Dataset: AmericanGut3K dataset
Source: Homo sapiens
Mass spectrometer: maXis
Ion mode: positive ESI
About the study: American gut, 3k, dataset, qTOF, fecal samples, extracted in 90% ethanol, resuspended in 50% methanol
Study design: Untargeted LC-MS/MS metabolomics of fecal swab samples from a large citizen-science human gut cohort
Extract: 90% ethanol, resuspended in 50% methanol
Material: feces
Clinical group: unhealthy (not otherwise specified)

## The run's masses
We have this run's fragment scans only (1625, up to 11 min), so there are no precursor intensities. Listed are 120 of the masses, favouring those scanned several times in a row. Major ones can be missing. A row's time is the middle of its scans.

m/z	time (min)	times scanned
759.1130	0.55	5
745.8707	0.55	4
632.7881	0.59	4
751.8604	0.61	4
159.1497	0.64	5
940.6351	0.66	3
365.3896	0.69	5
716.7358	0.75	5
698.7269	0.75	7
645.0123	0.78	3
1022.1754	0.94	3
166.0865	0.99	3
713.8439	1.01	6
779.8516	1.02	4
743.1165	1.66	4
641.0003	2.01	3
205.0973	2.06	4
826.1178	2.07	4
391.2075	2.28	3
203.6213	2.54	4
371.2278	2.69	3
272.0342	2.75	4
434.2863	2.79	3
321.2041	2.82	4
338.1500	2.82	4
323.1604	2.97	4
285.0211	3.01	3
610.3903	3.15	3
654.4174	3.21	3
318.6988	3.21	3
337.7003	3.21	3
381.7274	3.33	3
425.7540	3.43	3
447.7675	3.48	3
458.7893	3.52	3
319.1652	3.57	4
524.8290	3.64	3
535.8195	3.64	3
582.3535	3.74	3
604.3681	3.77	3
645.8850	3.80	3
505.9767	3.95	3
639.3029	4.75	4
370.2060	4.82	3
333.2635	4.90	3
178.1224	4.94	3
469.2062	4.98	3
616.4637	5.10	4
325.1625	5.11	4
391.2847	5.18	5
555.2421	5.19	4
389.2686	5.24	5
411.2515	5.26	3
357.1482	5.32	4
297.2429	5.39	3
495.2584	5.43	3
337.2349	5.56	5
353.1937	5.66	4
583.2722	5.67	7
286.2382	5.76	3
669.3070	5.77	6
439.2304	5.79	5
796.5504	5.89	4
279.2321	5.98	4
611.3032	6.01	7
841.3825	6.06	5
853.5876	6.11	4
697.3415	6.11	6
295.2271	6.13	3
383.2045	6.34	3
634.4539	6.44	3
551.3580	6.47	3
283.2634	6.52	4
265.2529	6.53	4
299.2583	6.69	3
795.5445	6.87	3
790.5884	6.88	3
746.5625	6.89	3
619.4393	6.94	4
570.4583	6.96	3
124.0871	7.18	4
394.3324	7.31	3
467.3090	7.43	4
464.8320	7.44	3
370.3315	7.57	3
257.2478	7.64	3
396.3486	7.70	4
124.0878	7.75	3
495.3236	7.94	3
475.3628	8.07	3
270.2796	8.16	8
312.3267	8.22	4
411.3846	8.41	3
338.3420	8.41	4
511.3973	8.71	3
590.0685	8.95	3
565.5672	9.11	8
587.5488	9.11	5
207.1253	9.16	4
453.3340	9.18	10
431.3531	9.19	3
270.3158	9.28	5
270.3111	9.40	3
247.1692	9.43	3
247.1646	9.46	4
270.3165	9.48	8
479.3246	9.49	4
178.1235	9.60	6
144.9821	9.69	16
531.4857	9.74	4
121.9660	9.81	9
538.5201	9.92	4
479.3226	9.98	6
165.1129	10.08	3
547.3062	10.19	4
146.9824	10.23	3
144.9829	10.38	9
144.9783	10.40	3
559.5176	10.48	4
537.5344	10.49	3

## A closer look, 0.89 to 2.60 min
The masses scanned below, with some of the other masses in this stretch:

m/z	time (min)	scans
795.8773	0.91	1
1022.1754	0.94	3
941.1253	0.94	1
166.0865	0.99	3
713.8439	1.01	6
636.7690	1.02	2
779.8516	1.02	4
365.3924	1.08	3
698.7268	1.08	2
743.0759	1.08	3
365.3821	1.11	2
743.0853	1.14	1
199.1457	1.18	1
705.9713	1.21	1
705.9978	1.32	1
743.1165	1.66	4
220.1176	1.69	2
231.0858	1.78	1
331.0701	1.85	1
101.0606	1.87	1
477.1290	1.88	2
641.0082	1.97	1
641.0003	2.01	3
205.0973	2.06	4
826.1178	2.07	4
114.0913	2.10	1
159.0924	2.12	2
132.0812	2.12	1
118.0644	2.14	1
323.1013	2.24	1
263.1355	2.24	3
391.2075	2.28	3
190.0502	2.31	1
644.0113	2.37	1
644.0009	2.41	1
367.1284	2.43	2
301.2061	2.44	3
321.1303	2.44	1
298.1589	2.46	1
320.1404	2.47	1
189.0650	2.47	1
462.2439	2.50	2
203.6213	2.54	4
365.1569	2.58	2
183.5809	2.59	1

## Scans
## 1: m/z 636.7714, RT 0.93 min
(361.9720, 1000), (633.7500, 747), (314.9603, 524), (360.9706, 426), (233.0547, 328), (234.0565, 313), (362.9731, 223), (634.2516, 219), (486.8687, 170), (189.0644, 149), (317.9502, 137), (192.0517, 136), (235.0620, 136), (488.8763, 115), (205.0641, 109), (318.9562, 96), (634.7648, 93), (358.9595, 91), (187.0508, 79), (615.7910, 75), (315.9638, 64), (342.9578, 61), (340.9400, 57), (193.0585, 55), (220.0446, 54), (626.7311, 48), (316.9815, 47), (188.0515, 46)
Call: Reads as inorganic or metal-containing ion.

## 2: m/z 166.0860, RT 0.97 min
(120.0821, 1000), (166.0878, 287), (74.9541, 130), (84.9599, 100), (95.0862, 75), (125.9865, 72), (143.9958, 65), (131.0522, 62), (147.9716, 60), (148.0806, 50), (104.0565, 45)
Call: Ion formula probably C9H12NO2+. This scan alone may not settle the call.

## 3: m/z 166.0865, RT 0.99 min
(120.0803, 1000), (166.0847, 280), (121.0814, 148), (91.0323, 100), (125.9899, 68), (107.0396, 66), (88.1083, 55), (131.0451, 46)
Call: Losses from the precursor: CH2O2 to 120.0803. Likely Phenylalanine, NC(Cc1ccccc1)C(=O)O (C9H11NO2, [M+H]+). Likely class: Carboxylic acids and derivatives. This scan alone may not settle the call.
Possible structures for C9H11NO2 [M+H]+ (probability):
- Phenylalanine, NC(Cc1ccccc1)C(=O)O 0.85
- other 0.15

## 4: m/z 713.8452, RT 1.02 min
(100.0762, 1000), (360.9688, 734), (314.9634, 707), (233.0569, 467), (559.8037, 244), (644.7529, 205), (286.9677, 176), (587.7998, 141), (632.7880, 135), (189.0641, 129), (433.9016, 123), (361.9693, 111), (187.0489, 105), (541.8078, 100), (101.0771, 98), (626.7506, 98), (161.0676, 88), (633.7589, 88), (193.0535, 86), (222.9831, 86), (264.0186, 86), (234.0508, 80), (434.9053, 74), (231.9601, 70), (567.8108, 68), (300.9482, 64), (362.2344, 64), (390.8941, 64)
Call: Ion formula probably C23H12BrCl2KNO14+.

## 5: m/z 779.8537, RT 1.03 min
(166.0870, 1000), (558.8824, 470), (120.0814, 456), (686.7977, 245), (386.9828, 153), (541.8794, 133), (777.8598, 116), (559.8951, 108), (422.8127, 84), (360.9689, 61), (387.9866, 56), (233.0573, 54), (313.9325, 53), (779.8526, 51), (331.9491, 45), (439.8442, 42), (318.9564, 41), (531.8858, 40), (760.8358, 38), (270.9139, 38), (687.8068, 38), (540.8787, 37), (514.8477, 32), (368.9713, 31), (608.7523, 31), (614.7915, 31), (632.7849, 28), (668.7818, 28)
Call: Low-mass fragments fit 166.0870 C9H12NO2+, 120.0814 C8H10N+. Commonly read as 120.0814 (phenylalanine immonium), though other structures fit. Formula: undetermined. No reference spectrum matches.

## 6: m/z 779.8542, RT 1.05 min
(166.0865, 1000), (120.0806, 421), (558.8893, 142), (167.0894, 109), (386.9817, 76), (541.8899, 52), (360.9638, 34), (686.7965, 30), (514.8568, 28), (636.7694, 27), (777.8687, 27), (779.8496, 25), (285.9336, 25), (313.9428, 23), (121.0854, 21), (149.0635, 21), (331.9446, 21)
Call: Low-mass fragments fit 166.0865 C9H12NO2+, 120.0806 C8H10N+. Commonly read as 120.0806 (phenylalanine immonium), though other structures fit. Formula: undetermined. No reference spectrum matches.

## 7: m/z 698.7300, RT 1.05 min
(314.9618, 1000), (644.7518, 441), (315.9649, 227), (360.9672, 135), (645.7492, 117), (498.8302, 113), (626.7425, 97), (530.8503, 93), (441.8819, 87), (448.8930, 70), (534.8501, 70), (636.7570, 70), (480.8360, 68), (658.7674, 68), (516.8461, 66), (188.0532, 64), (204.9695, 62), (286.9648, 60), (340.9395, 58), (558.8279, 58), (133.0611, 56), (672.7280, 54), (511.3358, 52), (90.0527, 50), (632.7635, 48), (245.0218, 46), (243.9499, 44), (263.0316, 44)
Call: Reads as inorganic or metal-containing ion.

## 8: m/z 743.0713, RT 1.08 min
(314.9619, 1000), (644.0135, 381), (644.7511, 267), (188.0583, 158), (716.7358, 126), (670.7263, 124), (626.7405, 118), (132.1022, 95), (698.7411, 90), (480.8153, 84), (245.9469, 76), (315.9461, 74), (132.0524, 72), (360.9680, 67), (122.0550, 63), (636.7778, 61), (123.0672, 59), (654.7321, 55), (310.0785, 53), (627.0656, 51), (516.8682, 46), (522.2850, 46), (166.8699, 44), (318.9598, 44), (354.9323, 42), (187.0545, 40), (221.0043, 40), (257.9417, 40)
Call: Low-mass fragments fit 132.1022 C6H14NO2+, 123.0672 C5H7N4+. Formula: undetermined. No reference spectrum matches.

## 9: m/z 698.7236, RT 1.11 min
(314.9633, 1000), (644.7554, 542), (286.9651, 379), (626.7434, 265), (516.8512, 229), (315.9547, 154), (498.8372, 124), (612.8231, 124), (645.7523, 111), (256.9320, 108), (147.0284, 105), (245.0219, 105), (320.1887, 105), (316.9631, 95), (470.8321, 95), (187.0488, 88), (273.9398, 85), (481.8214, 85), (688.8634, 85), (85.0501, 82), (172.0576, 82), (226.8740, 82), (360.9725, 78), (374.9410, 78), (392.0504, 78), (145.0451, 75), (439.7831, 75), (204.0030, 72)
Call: Reads as inorganic or metal-containing ion.

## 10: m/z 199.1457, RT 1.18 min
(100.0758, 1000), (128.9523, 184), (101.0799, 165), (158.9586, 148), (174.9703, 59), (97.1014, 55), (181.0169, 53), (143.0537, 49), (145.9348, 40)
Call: The ion at 100.0758 would be the monomer if this is a proton-bound dimer. Low-mass fragments fit 100.0758 C5H10NO+, 97.1014 C7H13+. Formula: undetermined. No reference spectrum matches.

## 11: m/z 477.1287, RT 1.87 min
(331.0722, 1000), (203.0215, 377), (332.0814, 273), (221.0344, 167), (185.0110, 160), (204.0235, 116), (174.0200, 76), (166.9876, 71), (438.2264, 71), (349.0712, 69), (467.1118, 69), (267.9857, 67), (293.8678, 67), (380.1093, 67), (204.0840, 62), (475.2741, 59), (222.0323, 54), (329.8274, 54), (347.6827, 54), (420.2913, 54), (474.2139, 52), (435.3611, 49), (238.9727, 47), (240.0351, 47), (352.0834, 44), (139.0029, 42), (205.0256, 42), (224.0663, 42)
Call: Reads as metal adduct ion. This scan alone may not settle the call.

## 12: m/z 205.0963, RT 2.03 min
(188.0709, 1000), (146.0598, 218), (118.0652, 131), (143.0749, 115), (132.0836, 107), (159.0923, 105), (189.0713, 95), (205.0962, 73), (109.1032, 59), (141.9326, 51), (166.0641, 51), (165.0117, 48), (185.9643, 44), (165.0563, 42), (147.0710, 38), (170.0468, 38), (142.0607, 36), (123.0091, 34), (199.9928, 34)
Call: Losses from the precursor: NH3 to 188.0709. Low-mass fragments fit 159.0923 C10H11N2+, 146.0598 C9H8NO+, 118.0652 C8H8N+. Formula: undetermined. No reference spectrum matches.

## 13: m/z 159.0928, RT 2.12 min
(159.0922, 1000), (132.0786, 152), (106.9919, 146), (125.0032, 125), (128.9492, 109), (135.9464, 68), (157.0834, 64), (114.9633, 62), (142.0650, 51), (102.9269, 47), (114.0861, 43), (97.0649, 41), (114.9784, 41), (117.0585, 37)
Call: Low-mass fragments fit 142.0650 C10H8N+. Formula: undetermined. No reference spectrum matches.

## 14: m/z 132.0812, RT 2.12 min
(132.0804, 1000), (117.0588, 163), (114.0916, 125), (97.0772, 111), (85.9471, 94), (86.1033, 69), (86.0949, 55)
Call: Ion formula probably C9H10N+. This scan alone may not settle the call.

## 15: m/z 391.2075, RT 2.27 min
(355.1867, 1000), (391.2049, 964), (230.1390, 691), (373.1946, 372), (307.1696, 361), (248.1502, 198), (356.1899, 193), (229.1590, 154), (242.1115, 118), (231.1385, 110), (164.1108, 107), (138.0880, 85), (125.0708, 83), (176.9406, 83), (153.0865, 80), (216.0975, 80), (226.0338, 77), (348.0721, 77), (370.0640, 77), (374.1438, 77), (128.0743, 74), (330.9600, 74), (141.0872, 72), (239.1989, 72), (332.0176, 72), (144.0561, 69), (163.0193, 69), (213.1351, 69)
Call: Losses from the precursor: 2 H2O to 355.1867. Low-mass fragments fit 144.0561 C8H6N3+, 125.0708 C6H9N2O+. Formula: undetermined. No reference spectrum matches.

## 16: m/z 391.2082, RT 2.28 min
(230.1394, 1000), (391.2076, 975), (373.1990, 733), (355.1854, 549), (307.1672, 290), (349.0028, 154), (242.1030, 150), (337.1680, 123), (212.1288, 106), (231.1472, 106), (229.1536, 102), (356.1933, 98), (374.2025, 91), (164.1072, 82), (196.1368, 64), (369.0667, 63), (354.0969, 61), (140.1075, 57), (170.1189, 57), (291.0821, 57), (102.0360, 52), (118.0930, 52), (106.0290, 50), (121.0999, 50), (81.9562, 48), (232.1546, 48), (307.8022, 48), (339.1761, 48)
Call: Losses from the precursor: H2O to 373.1990. The ion is C17H31N2O8+. This scan alone may not settle the call.

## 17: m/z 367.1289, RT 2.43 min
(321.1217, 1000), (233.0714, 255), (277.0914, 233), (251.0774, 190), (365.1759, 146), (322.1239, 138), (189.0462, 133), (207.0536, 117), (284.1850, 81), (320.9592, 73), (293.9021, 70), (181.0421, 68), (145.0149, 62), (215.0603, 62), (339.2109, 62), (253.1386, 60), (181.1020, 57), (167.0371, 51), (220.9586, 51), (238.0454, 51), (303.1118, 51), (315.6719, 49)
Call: Ion formula probably C20H19N2O5+. This scan alone may not settle the call.

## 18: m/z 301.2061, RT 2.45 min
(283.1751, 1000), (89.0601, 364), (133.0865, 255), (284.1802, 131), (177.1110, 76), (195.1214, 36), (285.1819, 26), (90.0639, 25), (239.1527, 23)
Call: Low-mass fragments fit 89.0601 C4H9O2+. Commonly read as 89.0601 (polyethylene glycol unit), though other structures fit. Formula: undetermined. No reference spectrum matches.

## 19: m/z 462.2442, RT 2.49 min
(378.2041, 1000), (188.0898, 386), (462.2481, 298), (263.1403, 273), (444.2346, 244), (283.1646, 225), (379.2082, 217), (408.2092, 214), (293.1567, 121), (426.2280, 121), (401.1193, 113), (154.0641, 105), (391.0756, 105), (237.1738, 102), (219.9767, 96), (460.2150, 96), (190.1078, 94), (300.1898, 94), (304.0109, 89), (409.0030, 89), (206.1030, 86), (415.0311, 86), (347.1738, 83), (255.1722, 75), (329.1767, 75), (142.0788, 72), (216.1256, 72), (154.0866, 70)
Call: Losses from the precursor: H2O to 444.2346. Ion formula probably C20H36N3O9+. This scan alone may not settle the call.

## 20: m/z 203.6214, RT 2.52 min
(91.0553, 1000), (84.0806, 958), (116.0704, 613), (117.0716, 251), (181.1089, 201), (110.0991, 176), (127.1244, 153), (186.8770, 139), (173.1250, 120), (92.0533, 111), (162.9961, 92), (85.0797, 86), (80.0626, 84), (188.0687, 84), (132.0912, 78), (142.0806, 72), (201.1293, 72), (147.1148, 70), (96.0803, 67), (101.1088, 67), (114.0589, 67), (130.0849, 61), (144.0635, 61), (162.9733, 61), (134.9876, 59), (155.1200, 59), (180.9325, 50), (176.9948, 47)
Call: Formula: undetermined. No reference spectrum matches.

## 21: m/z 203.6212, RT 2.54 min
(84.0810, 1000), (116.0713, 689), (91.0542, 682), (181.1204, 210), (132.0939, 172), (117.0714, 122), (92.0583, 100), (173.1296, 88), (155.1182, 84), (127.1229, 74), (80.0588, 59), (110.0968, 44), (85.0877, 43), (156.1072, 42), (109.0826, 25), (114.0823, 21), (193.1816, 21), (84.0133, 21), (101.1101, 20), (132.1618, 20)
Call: Formula: undetermined. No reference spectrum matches.

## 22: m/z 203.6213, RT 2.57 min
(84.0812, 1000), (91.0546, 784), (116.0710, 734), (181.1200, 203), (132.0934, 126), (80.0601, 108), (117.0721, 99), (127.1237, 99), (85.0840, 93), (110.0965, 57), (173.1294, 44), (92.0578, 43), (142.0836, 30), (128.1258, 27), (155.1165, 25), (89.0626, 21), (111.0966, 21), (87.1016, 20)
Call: Formula: undetermined. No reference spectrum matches.

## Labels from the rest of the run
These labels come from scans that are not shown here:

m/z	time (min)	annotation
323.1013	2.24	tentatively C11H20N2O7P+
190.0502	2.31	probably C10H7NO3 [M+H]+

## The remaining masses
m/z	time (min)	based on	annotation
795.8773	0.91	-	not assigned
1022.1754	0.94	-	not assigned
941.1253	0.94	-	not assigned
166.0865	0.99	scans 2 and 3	likely Phenylalanine, C9H11NO2 [M+H]+
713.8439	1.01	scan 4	tentatively C23H12BrCl2KNO14+
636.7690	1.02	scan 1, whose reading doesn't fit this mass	not assigned
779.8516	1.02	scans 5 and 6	not assigned
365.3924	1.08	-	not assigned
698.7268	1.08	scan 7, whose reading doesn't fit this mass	not assigned
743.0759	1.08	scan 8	not assigned
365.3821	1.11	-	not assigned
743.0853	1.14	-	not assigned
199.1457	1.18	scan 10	not assigned
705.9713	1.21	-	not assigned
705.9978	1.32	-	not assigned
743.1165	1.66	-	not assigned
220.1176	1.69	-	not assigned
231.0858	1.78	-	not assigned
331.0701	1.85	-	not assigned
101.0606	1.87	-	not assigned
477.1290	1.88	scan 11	probably a metal adduct ion
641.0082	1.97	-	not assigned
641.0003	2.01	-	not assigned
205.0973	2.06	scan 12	not assigned
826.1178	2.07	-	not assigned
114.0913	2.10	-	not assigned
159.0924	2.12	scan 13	not assigned
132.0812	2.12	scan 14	tentatively C9H10N+
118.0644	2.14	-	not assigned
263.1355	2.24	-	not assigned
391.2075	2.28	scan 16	probably C17H31N2O8+
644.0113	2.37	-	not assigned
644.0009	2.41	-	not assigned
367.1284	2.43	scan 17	tentatively C20H19N2O5+
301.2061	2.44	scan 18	not assigned
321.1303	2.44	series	likely a PEG-type polymer or detergent, in a series 44.026 Da apart in neutral mass
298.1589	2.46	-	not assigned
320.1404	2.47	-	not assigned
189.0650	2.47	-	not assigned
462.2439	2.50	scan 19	tentatively C20H36N3O9+
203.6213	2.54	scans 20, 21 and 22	not assigned
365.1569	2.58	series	likely a PEG-type polymer or detergent, in a series 44.026 Da apart in neutral mass
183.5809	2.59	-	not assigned